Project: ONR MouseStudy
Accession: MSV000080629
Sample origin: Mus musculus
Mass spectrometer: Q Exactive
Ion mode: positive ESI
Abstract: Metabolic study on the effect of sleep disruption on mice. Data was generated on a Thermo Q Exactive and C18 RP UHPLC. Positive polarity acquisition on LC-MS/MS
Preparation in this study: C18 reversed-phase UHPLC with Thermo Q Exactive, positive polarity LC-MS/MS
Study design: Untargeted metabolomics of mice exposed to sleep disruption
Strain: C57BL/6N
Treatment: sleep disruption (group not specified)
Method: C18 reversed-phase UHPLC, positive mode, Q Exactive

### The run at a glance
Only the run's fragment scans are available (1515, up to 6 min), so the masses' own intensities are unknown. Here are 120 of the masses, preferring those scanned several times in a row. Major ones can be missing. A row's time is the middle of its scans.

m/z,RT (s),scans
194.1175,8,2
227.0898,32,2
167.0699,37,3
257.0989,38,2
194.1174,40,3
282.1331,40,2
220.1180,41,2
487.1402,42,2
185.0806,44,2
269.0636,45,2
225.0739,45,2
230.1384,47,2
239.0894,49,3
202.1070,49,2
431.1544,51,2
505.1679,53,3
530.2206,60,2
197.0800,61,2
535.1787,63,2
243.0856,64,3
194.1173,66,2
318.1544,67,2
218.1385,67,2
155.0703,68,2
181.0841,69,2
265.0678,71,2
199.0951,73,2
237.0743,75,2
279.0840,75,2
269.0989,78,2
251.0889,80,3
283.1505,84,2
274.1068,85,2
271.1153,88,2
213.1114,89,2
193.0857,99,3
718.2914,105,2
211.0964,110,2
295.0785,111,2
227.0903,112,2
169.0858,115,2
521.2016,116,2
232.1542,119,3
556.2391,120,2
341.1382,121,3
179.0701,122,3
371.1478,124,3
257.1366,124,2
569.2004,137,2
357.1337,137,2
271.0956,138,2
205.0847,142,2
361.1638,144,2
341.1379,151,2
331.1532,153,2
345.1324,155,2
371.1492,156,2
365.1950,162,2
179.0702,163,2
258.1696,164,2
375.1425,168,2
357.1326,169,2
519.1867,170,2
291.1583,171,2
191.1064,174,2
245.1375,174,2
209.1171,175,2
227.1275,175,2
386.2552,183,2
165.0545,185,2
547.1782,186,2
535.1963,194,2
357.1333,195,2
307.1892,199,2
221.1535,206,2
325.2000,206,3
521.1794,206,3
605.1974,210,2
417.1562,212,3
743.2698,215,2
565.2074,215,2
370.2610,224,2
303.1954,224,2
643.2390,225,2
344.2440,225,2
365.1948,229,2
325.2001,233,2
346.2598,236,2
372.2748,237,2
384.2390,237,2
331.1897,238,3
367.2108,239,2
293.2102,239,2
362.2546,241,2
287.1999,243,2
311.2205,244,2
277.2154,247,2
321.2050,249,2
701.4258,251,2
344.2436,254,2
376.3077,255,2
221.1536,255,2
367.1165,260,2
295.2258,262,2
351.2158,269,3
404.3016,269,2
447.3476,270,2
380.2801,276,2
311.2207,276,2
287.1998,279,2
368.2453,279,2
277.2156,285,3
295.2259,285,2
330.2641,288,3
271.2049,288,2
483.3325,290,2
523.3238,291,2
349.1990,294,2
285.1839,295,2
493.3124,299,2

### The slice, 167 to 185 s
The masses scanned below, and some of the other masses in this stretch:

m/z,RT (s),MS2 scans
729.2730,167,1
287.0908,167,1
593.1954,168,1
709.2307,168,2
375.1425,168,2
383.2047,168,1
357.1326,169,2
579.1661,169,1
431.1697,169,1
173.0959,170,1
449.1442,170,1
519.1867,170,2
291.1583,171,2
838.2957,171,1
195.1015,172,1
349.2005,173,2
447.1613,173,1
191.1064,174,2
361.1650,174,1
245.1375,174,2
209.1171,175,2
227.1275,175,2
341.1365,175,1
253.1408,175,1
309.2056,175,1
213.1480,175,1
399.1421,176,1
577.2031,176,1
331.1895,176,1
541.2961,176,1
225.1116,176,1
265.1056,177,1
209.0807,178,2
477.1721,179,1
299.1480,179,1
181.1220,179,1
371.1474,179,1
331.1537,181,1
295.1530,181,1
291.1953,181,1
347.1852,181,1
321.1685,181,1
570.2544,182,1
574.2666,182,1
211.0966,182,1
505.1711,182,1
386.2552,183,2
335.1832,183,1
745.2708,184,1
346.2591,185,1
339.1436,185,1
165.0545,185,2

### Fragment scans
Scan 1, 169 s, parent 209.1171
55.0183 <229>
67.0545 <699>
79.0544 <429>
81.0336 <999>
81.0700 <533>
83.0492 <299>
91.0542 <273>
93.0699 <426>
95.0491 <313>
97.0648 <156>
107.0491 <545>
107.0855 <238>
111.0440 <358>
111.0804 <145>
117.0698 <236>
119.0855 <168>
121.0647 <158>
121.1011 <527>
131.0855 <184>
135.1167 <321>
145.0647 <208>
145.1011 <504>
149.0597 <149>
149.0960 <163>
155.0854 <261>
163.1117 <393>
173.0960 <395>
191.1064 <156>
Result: Composition C12H17O3+; not identified further.
Peak assignments: 55.0183 C3H3O+; 67.0545 C5H7+; 79.0544 C6H7+; 81.0336 C5H5O+; 81.0700 C6H9+; 83.0492 C5H7O+; 91.0542 C7H7+; 93.0699 C7H9+; 95.0491 C6H7O+; 97.0648 C6H9O+; 107.0491 C7H7O+; 107.0855 C8H11+; 111.0440 C6H7O2+ (loss of C6H10O); 111.0804 C7H11O+ (loss of C5H6O2); 117.0698 C9H9+ (loss of C3H8O3); 119.0855 C9H11+ (loss of C3H6O3); 121.0647 C8H9O+ (loss of C4H8O2); 121.1011 C9H13+ (loss of C3H4O3); 131.0855 C10H11+ (loss of C2H6O3); 135.1167 C10H15+ (loss of C2H2O3); 145.0647 C10H9O+; 145.1011 C11H13+ (loss of CH2O2 + H2O); 149.0597 C9H9O2+ (loss of C3H8O); 149.0960 C10H13O+ (loss of C2H4O2); 155.0854 C12H11+ (loss of 3 H2O); 163.1117 C11H15O+ (loss of CH2O2); 173.0960 C12H13O+ (loss of 2 H2O); 191.1064 C12H15O2+ (loss of H2O)

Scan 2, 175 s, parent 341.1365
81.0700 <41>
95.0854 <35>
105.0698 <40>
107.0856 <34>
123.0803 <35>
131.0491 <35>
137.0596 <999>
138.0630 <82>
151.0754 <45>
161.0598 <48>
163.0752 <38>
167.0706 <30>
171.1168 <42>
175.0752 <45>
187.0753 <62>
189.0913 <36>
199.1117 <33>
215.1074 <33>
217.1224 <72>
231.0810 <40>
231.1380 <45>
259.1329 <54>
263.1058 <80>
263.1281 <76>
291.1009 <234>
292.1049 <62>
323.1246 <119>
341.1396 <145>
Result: Composition C20H21O5+; not identified further.
Ranked candidates for C20H22O6 [M+H-H2O]+: pinoresinol, COc1cc(C2OCC3C(c4ccc(O)c(OC)c4)OCC23)ccc1O: 0.34; Dehydrodiconiferyl alcohol, COc1cc(C2Oc3c(OC)cc(C=CCO)cc3C2CO)ccc1O: 0.03; something else: 0.63
Peak assignments: 81.0700 C6H9+; 151.0754 C9H11O2+; 161.0598 C10H9O2+; 171.1168 C13H15+; 175.0752 C11H11O2+; 187.0753 C12H11O2+; 217.1224 C14H17O2+; 259.1329 C16H19O3+ (loss of C4H2O2); 263.1058 C18H15O2+ (loss of C2H6O3); 291.1009 C19H15O3+; 341.1396 precursor

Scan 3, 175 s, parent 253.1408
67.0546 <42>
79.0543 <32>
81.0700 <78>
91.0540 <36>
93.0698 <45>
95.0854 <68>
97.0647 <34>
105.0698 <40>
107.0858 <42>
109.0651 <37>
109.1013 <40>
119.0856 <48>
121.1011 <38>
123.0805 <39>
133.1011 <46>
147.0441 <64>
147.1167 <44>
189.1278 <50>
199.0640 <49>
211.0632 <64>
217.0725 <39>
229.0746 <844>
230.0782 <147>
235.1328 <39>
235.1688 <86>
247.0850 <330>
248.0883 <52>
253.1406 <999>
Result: Best ion formula, uncertain: C12H22NaO4+. The call may need more than this one scan. Some main peaks are unassigned, so the spectrum may be mixed.

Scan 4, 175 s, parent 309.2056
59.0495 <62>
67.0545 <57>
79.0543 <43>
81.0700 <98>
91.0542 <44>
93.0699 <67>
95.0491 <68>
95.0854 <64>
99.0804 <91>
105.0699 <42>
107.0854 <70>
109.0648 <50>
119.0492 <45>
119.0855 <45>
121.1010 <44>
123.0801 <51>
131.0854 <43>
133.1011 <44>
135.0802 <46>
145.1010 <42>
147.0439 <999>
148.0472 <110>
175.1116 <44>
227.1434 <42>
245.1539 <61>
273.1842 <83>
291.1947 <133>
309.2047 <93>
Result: Composition C18H29O4+; not identified further.
Peak assignments: 59.0495 C3H7O+; 67.0545 C5H7+; 79.0543 C6H7+; 81.0700 C6H9+; 91.0542 C7H7+; 93.0699 C7H9+; 95.0491 C6H7O+; 95.0854 C7H11+; 99.0804 C6H11O+; 105.0699 C8H9+; 107.0854 C8H11+; 109.0648 C7H9O+; 119.0492 C8H7O+; 119.0855 C9H11+; 121.1010 C9H13+; 123.0801 C8H11O+; 131.0854 C10H11+; 133.1011 C10H13+; 135.0802 C9H11O+; 145.1010 C11H13+; 147.0439 C9H7O2+; 175.1116 C12H15O+; 227.1434 C16H19O+; 245.1539 C16H21O2+; 273.1842 C18H25O2+ (loss of 2 H2O); 291.1947 C18H27O3+ (loss of H2O); 309.2047 precursor

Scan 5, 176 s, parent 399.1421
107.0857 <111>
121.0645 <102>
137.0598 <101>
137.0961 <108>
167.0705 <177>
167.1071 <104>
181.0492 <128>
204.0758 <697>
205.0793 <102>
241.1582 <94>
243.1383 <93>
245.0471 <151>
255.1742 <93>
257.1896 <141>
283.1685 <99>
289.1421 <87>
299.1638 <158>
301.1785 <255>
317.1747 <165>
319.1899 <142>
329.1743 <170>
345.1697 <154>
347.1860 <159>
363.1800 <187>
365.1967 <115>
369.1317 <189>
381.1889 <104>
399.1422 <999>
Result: Best ion formula, uncertain: C20H24NaO7+.
Peak assignments: 107.0857 C8H11+; 121.0645 C8H9O+; 137.0961 C9H13O+; 167.0705 C9H11O3+; 167.1071 C10H15O2+; 181.0492 C9H9O4+; 204.0758 C10H13NaO3+•; 241.1582 C17H21O+; 243.1383 C16H19O2+; 369.1317 C19H22NaO6+ (loss of CH2O); 399.1422 precursor

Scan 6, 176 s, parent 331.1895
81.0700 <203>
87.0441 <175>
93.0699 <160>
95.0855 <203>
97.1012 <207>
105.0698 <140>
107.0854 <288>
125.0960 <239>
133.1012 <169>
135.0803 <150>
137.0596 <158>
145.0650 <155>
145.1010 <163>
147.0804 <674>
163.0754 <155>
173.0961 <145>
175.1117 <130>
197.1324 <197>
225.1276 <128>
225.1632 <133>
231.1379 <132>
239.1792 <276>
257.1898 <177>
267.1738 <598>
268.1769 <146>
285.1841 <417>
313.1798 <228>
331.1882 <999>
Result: Composition C20H27O4+; not identified further.
Peak assignments: 81.0700 C6H9+; 87.0441 C4H7O2+; 93.0699 C7H9+; 95.0855 C7H11+; 97.1012 C7H13+; 105.0698 C8H9+; 107.0854 C8H11+; 125.0960 C8H13O+; 133.1012 C10H13+; 135.0803 C9H11O+; 145.0650 C10H9O+; 145.1010 C11H13+; 147.0804 C10H11O+; 163.0754 C10H11O2+; 173.0961 C12H13O+; 175.1117 C12H15O+; 197.1324 C15H17+; 225.1276 C16H17O+; 225.1632 C17H21+; 231.1379 C15H19O2+; 239.1792 C18H23+ (loss of C2H4O4); 257.1898 C18H25O+ (loss of C2H2O3); 267.1738 C19H23O+ (loss of CH2O2 + H2O); 285.1841 C19H25O2+ (loss of CH2O2); 313.1798 C20H25O3+ (loss of H2O); 331.1882 precursor

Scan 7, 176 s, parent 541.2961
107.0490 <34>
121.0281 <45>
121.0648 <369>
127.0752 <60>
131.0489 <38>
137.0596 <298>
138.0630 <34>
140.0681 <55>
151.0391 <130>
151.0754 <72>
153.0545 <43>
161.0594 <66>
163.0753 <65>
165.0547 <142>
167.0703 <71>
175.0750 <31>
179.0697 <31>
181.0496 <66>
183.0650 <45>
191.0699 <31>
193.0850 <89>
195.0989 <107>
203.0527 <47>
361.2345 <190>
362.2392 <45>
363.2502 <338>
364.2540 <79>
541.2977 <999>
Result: Best ion formula, uncertain: C26H46NaO10+. Another ion of the same compound would help confirm this.
Peak assignments: 107.0490 C7H7O+; 121.0281 C7H5O2+; 121.0648 C8H9O+; 127.0752 C7H11O2+; 131.0489 C9H7O+; 151.0391 C8H7O3+; 151.0754 C9H11O2+; 153.0545 C8H9O3+; 161.0594 C10H9O2+; 163.0753 C10H11O2+; 165.0547 C9H9O3+; 167.0703 C9H11O3+; 175.0750 C11H11O2+; 179.0697 C10H11O3+; 181.0496 C9H9O4+; 183.0650 C9H11O4+; 191.0699 C11H11O3+; 193.0850 C11H13O3+; 195.0989 C9H16NaO3+; 203.0527 C6H12NaO6+; 361.2345 C20H34NaO4+; 363.2502 C20H36NaO4+; 541.2977 precursor

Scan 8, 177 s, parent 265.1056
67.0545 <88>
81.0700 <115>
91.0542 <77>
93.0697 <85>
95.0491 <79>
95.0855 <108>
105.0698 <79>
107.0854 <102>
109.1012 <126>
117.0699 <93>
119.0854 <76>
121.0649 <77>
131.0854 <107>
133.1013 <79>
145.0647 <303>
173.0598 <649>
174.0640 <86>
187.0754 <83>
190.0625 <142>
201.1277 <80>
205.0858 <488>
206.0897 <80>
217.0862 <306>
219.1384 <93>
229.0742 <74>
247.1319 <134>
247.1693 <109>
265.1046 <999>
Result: Mass differences fit C2H4O2 to 205.0858. Tentative formulas, best first: C14H17O5+, score 0.83. Assuming C14H17O5+: assigned ions: 217.0862 C13H13O3+, 205.0858 C12H13O3+, 187.0754 C12H11O2+, 173.0598 C11H9O2+, 145.0647 C10H9O+, 133.1013 C10H13+, 131.0854 C10H11+, 121.0649 C8H9O+, 119.0854 C9H11+, 117.0699 C9H9+, 109.1012 C8H13+, 107.0854 C8H11+, 105.0698 C8H9+, 95.0855 C7H11+, 95.0491 C6H7O+, 93.0697 C7H9+, 91.0542 C7H7+, 81.0700 C6H9+, 67.0545 C5H7+. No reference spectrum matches.

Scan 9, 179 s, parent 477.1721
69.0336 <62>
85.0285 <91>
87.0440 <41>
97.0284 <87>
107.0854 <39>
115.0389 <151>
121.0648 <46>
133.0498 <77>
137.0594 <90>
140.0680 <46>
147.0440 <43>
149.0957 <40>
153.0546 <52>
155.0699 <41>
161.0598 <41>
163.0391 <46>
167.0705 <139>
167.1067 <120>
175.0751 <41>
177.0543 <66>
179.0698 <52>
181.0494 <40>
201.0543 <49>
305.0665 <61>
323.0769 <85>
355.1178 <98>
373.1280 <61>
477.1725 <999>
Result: Best ion formula, uncertain: C22H30NaO10+. Another ion of the same compound would help confirm this.
Peak assignments: 69.0336 C4H5O+; 85.0285 C4H5O2+; 87.0440 C4H7O2+; 97.0284 C5H5O2+; 107.0854 C8H11+; 115.0389 C5H7O3+; 121.0648 C8H9O+; 133.0498 C5H9O4+; 147.0440 C9H7O2+; 149.0957 C10H13O+; 153.0546 C8H9O3+; 155.0699 C8H11O3+; 161.0598 C10H9O2+; 163.0391 C9H7O3+; 167.0705 C9H11O3+; 167.1067 C10H15O2+; 175.0751 C11H11O2+; 177.0543 C10H9O3+; 179.0698 C10H11O3+; 181.0494 C9H9O4+; 201.0543 C12H9O3+; 305.0665 C15H13O7+; 323.0769 C15H15O8+; 355.1178 C20H19O6+; 373.1280 C20H21O7+; 477.1725 precursor

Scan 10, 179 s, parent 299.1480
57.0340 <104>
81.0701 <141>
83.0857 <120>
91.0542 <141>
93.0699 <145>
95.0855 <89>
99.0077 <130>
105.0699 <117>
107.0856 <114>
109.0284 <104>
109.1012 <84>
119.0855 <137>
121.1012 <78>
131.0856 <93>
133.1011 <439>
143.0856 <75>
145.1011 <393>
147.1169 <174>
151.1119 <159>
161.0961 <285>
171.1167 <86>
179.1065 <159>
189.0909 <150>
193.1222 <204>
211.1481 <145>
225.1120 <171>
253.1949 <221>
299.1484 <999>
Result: Ion C15H23O6+, likely [M+H]+ of C15H22O6; structure open. A better scan would help confirm this.
Peak assignments: 57.0340 C3H5O+; 81.0701 C6H9+; 83.0857 C6H11+; 91.0542 C7H7+; 93.0699 C7H9+; 95.0855 C7H11+; 99.0077 C4H3O3+; 105.0699 C8H9+; 107.0856 C8H11+; 109.0284 C6H5O2+; 109.1012 C8H13+; 119.0855 C9H11+; 121.1012 C9H13+; 131.0856 C10H11+; 133.1011 C10H13+; 143.0856 C11H11+; 145.1011 C11H13+; 147.1169 C11H15+; 151.1119 C10H15O+; 161.0961 C11H13O+; 171.1167 C13H15+; 179.1065 C11H15O2+; 189.0909 C12H13O2+; 193.1222 C12H17O2+; 225.1120 C12H17O4+ (loss of C3H6O2); 299.1484 precursor

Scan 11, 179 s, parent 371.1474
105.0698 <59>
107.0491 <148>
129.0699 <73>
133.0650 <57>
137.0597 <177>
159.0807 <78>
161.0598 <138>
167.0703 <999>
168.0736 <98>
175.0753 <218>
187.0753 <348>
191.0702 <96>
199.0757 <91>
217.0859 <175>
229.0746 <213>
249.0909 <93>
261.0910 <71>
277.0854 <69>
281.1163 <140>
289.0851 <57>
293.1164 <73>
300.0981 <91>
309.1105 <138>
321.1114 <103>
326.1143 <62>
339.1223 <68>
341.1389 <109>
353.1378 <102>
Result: Best ion formula, uncertain: C21H23O6+.
Peak assignments: 105.0698 C8H9+; 107.0491 C7H7O+; 129.0699 C10H9+; 133.0650 C9H9O+; 159.0807 C11H11O+; 161.0598 C10H9O2+; 167.0703 C9H11O3+; 175.0753 C11H11O2+; 187.0753 C12H11O2+; 191.0702 C11H11O3+; 199.0757 C13H11O2+; 217.0859 C13H13O3+; 249.0909 C17H13O2+; 261.0910 C18H13O2+; 277.0854 C18H13O3+; 281.1163 C18H17O3+ (loss of C3H6O3); 289.0851 C19H13O3+; 293.1164 C19H17O3+ (loss of C2H6O3); 309.1105 C19H17O4+ (loss of C2H6O2); 321.1114 C20H17O4+; 339.1223 C20H19O5+ (loss of CH4O); 341.1389 C20H21O5+ (loss of CH2O); 353.1378 C21H21O5+ (loss of H2O)

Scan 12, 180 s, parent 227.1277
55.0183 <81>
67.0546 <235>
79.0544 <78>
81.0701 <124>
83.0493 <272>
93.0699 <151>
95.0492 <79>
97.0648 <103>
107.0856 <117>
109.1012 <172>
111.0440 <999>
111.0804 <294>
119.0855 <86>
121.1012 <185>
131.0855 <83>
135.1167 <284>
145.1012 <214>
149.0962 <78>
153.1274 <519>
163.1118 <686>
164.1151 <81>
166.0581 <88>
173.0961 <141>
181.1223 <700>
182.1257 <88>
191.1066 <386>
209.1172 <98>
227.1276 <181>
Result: Composition C12H19O4+; not identified further. May be an in-source fragment.
Peak assignments: 55.0183 C3H3O+; 67.0546 C5H7+; 79.0544 C6H7+; 81.0701 C6H9+; 83.0493 C5H7O+; 93.0699 C7H9+; 95.0492 C6H7O+; 97.0648 C6H9O+; 107.0856 C8H11+; 109.1012 C8H13+; 111.0440 C6H7O2+; 111.0804 C7H11O+; 119.0855 C9H11+; 121.1012 C9H13+; 131.0855 C10H11+; 135.1167 C10H15+ (loss of C2H4O4); 145.1012 C11H13+; 149.0962 C10H13O+ (loss of C2H6O3); 153.1274 C10H17O+ (loss of C2H2O3); 163.1118 C11H15O+ (loss of CH2O2 + H2O); 173.0961 C12H13O+ (loss of 3 H2O); 181.1223 C11H17O2+ (loss of CH2O2); 191.1066 C12H15O2+ (loss of 2 H2O); 209.1172 C12H17O3+ (loss of H2O); 227.1276 precursor

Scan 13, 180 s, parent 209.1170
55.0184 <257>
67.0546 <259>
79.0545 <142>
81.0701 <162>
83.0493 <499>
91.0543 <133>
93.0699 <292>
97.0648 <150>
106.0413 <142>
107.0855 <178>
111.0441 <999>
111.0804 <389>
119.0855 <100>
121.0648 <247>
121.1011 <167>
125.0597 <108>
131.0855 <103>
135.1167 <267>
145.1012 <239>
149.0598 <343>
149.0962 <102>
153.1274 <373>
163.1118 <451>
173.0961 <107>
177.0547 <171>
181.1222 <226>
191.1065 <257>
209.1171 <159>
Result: Composition C12H17O3+; not identified further. May be an in-source fragment.
Peak assignments: 55.0184 C3H3O+; 67.0546 C5H7+; 79.0545 C6H7+; 81.0701 C6H9+; 83.0493 C5H7O+; 91.0543 C7H7+; 93.0699 C7H9+; 97.0648 C6H9O+; 106.0413 C7H6O+•; 107.0855 C8H11+; 111.0441 C6H7O2+ (loss of C6H10O); 111.0804 C7H11O+ (loss of C5H6O2); 119.0855 C9H11+ (loss of C3H6O3); 121.0648 C8H9O+ (loss of C4H8O2); 121.1011 C9H13+ (loss of C3H4O3); 125.0597 C7H9O2+ (loss of C5H8O); 131.0855 C10H11+ (loss of C2H6O3); 135.1167 C10H15+ (loss of C2H2O3); 145.1012 C11H13+ (loss of CH2O2 + H2O); 149.0598 C9H9O2+ (loss of C3H8O); 149.0962 C10H13O+ (loss of C2H4O2); 153.1274 C10H17O+ (loss of C2O2); 163.1118 C11H15O+ (loss of CH2O2); 173.0961 C12H13O+ (loss of 2 H2O); 181.1222 C11H17O2+ (loss of CO); 191.1065 C12H15O2+ (loss of H2O); 209.1171 precursor

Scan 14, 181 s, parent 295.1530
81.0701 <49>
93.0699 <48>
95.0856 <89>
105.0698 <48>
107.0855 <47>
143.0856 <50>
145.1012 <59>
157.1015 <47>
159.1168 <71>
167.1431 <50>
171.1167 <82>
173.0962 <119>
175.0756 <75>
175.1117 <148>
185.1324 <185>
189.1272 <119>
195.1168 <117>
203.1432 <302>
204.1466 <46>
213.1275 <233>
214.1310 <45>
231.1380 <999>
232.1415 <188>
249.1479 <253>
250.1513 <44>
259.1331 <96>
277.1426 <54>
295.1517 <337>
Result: Best ion formula, uncertain: C16H23O5+. Another ion of the same compound would help confirm this.
Peak assignments: 81.0701 C6H9+; 93.0699 C7H9+; 95.0856 C7H11+; 105.0698 C8H9+; 107.0855 C8H11+; 143.0856 C11H11+; 145.1012 C11H13+; 157.1015 C12H13+; 159.1168 C12H15+; 167.1431 C11H19O+; 171.1167 C13H15+; 173.0962 C12H13O+; 175.0756 C11H11O2+; 175.1117 C12H15O+; 185.1324 C14H17+; 189.1272 C13H17O+; 195.1168 C15H15+; 203.1432 C14H19O+ (loss of C2H4O4); 213.1275 C15H17O+; 231.1380 C15H19O2+ (loss of CH2O2 + H2O); 249.1479 C15H21O3+ (loss of CH2O2); 259.1331 C16H19O3+ (loss of 2 H2O); 277.1426 C16H21O4+ (loss of H2O); 295.1517 precursor

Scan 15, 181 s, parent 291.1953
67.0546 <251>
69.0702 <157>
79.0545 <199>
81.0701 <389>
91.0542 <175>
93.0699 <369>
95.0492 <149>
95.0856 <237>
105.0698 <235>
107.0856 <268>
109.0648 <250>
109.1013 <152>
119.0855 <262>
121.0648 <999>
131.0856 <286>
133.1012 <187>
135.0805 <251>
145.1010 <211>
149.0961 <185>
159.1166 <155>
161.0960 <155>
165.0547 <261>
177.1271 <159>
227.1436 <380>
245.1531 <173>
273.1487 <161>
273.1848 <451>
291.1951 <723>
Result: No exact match. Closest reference: FA 18:4;O ([M+H-H2O]+ 275.2006), shifted by +15.9949 (+O). Ion formula C18H27O3+. Treat the relationship as a lead only.
Peak assignments: 67.0546 C5H7+; 69.0702 C5H9+; 79.0545 C6H7+; 81.0701 C6H9+; 91.0542 C7H7+; 93.0699 C7H9+; 95.0492 C6H7O+; 95.0856 C7H11+; 105.0698 C8H9+; 107.0856 C8H11+; 109.0648 C7H9O+; 109.1013 C8H13+; 119.0855 C9H11+; 121.0648 C8H9O+; 131.0856 C10H11+; 133.1012 C10H13+; 135.0805 C9H11O+; 145.1010 C11H13+; 149.0961 C10H13O+; 159.1166 C12H15+; 161.0960 C11H13O+; 177.1271 C12H17O+; 273.1848 C18H25O2+ (loss of H2O); 291.1951 precursor

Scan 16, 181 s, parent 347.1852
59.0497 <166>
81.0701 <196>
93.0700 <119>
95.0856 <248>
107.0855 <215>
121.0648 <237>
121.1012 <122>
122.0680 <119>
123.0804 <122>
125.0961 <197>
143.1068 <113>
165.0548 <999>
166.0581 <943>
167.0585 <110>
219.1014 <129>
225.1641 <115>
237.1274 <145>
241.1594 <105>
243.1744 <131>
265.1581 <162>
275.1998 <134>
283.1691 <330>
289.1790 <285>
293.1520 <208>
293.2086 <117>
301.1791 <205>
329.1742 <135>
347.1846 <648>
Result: Ion C20H27O5+, likely [M+H]+ of C20H26O5; structure open.
Ranked candidates for C20H26O5 [M+H]+: Macrocalin A, C=C1C(=O)C23CC1CCC2C12COC(O)C1C(C)(C)CCC2OC3=O: 0.07; C=C1C2CCC3C(C2)(C(=O)OCC32C3CCC4(C)COC(O3)C42)C1O: 0.03; something else: 0.90
Peak assignments: 59.0497 C3H7O+; 81.0701 C6H9+; 93.0700 C7H9+; 95.0856 C7H11+; 107.0855 C8H11+; 121.0648 C8H9O+; 121.1012 C9H13+; 123.0804 C8H11O+; 125.0961 C8H13O+; 143.1068 C8H15O2+; 165.0548 C9H9O3+; 219.1014 C13H15O3+; 225.1641 C17H21+; 237.1274 C17H17O+; 241.1594 C17H21O+; 243.1744 C17H23O+; 265.1581 C19H21O+; 275.1998 C18H27O2+ (loss of C2O3); 283.1691 C19H23O2+ (loss of CH2O2 + H2O); 289.1790 C18H25O3+ (loss of C2H2O2); 293.1520 C20H21O2+ (loss of 3 H2O); 301.1791 C19H25O3+ (loss of CH2O2); 329.1742 C20H25O4+ (loss of H2O); 347.1846 precursor

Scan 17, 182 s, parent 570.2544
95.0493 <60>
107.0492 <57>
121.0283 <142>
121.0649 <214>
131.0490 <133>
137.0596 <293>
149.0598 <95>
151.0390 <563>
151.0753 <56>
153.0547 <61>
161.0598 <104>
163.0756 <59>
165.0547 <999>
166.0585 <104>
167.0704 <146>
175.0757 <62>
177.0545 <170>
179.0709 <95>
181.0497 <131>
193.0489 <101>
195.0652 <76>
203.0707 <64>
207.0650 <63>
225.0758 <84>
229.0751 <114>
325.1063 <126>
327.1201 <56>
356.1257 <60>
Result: Best ion formula, uncertain: C27H40NO12+.
Peak assignments: 95.0493 C6H7O+; 107.0492 C7H7O+; 121.0283 C7H5O2+; 121.0649 C8H9O+; 131.0490 C9H7O+; 149.0598 C9H9O2+; 151.0390 C8H7O3+; 151.0753 C9H11O2+; 153.0547 C8H9O3+; 161.0598 C10H9O2+; 163.0756 C10H11O2+; 165.0547 C9H9O3+; 167.0704 C9H11O3+; 175.0757 C11H11O2+; 177.0545 C10H9O3+; 179.0709 C10H11O3+; 181.0497 C9H9O4+; 193.0489 C10H9O4+; 195.0652 C10H11O4+; 203.0707 C12H11O3+; 207.0650 C11H11O4+; 225.0758 C11H13O5+

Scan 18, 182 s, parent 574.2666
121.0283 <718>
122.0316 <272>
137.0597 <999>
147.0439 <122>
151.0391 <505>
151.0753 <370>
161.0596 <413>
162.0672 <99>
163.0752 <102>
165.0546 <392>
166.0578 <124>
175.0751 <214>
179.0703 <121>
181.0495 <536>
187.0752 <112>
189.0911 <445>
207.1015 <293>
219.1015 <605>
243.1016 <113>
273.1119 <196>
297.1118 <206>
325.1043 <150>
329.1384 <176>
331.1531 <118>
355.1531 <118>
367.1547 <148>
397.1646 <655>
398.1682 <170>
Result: Best ion formula, uncertain: C30H40NO10+. A better scan would help confirm this.
Ranked candidates for C30H36O10 [M+NH4]+: COc1cc(C(O)C(CO)Oc2ccc(C3Oc4c(OC)cc(CCCO)cc4C3CO)cc2OC)ccc1O: 0.12; something else: 0.88
Peak assignments: 121.0283 C7H5O2+; 147.0439 C9H7O2+; 151.0391 C8H7O3+; 151.0753 C9H11O2+; 161.0596 C10H9O2+; 163.0752 C10H11O2+; 165.0546 C9H9O3+; 175.0751 C11H11O2+; 179.0703 C10H11O3+; 181.0495 C9H9O4+; 187.0752 C12H11O2+; 189.0911 C12H13O2+; 207.1015 C12H15O3+; 219.1015 C13H15O3+; 243.1016 C15H15O3+; 273.1119 C16H17O4+; 297.1118 C18H17O4+; 329.1384 C19H21O5+; 331.1531 C19H23O5+; 355.1531 C21H23O5+; 367.1547 C22H23O5+; 397.1646 C23H25O6+

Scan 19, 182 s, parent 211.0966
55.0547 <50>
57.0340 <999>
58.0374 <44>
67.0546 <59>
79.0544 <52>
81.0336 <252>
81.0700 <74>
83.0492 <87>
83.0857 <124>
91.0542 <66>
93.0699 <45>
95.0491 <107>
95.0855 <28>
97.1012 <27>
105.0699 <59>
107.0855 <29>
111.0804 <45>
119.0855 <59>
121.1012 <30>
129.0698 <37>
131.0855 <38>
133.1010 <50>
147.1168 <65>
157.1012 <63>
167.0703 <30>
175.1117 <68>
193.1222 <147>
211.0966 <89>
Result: Ion C11H15O4+, likely [M+H]+ of C11H14O4; structure open.
Peak assignments: 55.0547 C4H7+; 57.0340 C3H5O+; 67.0546 C5H7+; 79.0544 C6H7+; 81.0336 C5H5O+; 81.0700 C6H9+; 83.0492 C5H7O+; 83.0857 C6H11+; 91.0542 C7H7+; 93.0699 C7H9+; 95.0491 C6H7O+; 105.0699 C8H9+; 111.0804 C7H11O+; 119.0855 C9H11+ (loss of C2H4O4); 133.1010 C10H13+ (loss of CH2O4); 211.0966 precursor

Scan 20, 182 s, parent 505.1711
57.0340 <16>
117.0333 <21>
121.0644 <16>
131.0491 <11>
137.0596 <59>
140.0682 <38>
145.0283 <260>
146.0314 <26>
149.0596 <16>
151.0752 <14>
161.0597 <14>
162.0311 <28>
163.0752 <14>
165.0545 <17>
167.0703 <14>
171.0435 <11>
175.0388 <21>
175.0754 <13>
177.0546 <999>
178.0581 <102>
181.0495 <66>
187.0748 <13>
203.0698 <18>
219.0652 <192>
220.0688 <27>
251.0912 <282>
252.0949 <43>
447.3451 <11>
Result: Composition C25H29O11+; not identified further.
Peak assignments: 145.0283 C9H5O2+; 177.0546 C10H9O3+; 181.0495 C9H9O4+; 219.0652 C12H11O4+; 251.0912 C13H15O5+

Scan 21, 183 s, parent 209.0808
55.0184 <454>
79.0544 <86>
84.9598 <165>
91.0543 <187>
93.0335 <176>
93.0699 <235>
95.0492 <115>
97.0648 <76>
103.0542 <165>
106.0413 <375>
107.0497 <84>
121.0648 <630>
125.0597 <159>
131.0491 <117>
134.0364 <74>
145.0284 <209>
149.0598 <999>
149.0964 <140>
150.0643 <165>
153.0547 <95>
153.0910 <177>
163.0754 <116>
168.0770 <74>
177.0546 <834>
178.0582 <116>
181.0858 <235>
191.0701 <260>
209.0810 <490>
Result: Composition C11H13O4+; not identified further.
Peak assignments: 55.0184 C3H3O+; 79.0544 C6H7+; 91.0543 C7H7+; 93.0335 C6H5O+; 93.0699 C7H9+; 95.0492 C6H7O+; 97.0648 C6H9O+; 103.0542 C8H7+; 106.0413 C7H6O+•; 107.0497 C7H7O+; 121.0648 C8H9O+ (loss of C3H4O3); 125.0597 C7H9O2+ (loss of C4H4O2); 131.0491 C9H7O+ (loss of C2H6O3); 145.0284 C9H5O2+; 149.0598 C9H9O2+ (loss of C2H4O2); 153.0547 C8H9O3+ (loss of C3H4O); 153.0910 C9H13O2+ (loss of C2O2); 163.0754 C10H11O2+ (loss of CH2O2); 177.0546 C10H9O3+ (loss of CH4O); 181.0858 C10H13O3+ (loss of CO); 191.0701 C11H11O3+ (loss of H2O); 209.0810 precursor

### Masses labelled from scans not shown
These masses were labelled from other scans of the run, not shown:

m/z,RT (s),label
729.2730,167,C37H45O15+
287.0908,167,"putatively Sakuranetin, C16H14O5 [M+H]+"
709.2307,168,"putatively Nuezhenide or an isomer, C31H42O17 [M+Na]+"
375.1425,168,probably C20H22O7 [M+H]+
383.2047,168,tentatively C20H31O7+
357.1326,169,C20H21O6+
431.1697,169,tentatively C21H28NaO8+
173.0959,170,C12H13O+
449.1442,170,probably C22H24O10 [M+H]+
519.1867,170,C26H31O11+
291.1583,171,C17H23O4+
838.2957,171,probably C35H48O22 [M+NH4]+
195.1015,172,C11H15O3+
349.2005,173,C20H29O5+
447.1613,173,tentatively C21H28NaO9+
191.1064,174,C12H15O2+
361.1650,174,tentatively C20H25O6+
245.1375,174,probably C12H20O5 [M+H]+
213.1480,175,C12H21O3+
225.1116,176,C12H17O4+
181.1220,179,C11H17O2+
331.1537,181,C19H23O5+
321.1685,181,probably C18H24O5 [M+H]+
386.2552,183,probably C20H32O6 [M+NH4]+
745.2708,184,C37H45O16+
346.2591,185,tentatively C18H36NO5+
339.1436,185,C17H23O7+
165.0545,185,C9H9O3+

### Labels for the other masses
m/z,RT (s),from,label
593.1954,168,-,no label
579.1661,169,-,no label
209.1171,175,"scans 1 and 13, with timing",probably [M+H-2H2O]+ of the molecule that gives 245.1375 (C12H20O5)
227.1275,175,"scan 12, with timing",probably [M+H-H2O]+ of the molecule that gives 245.1375 (C12H20O5)
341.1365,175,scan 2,C20H21O5+
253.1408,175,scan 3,tentatively C12H22NaO4+ (the spectrum may be mixed)
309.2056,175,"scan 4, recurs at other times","C18H29O4+ (perhaps background, or a peak's tail)"
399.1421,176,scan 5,tentatively C20H24NaO7+
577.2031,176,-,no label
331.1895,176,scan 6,C20H27O4+
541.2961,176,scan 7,tentatively C26H46NaO10+
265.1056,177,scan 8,no label
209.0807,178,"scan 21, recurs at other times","C11H13O4+ (perhaps background, or a peak's tail)"
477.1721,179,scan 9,tentatively C22H30NaO10+
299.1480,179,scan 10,probably C15H22O6 [M+H]+
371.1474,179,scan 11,tentatively C21H23O6+
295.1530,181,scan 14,tentatively C16H23O5+
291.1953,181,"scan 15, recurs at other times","C18H27O3+ (perhaps background, or a peak's tail)"
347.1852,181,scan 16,probably C20H26O5 [M+H]+
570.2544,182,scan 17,tentatively C27H40NO12+
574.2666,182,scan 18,tentatively C30H40NO10+
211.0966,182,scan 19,probably C11H14O4 [M+H]+
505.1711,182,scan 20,C25H29O11+
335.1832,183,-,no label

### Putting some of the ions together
- At 174 s, 3 masses probably come from one molecule, C12H20O5: 245.1375 [M+H]+, 227.1275 [M+H-H2O]+ and 209.1171 [M+H-2H2O]+.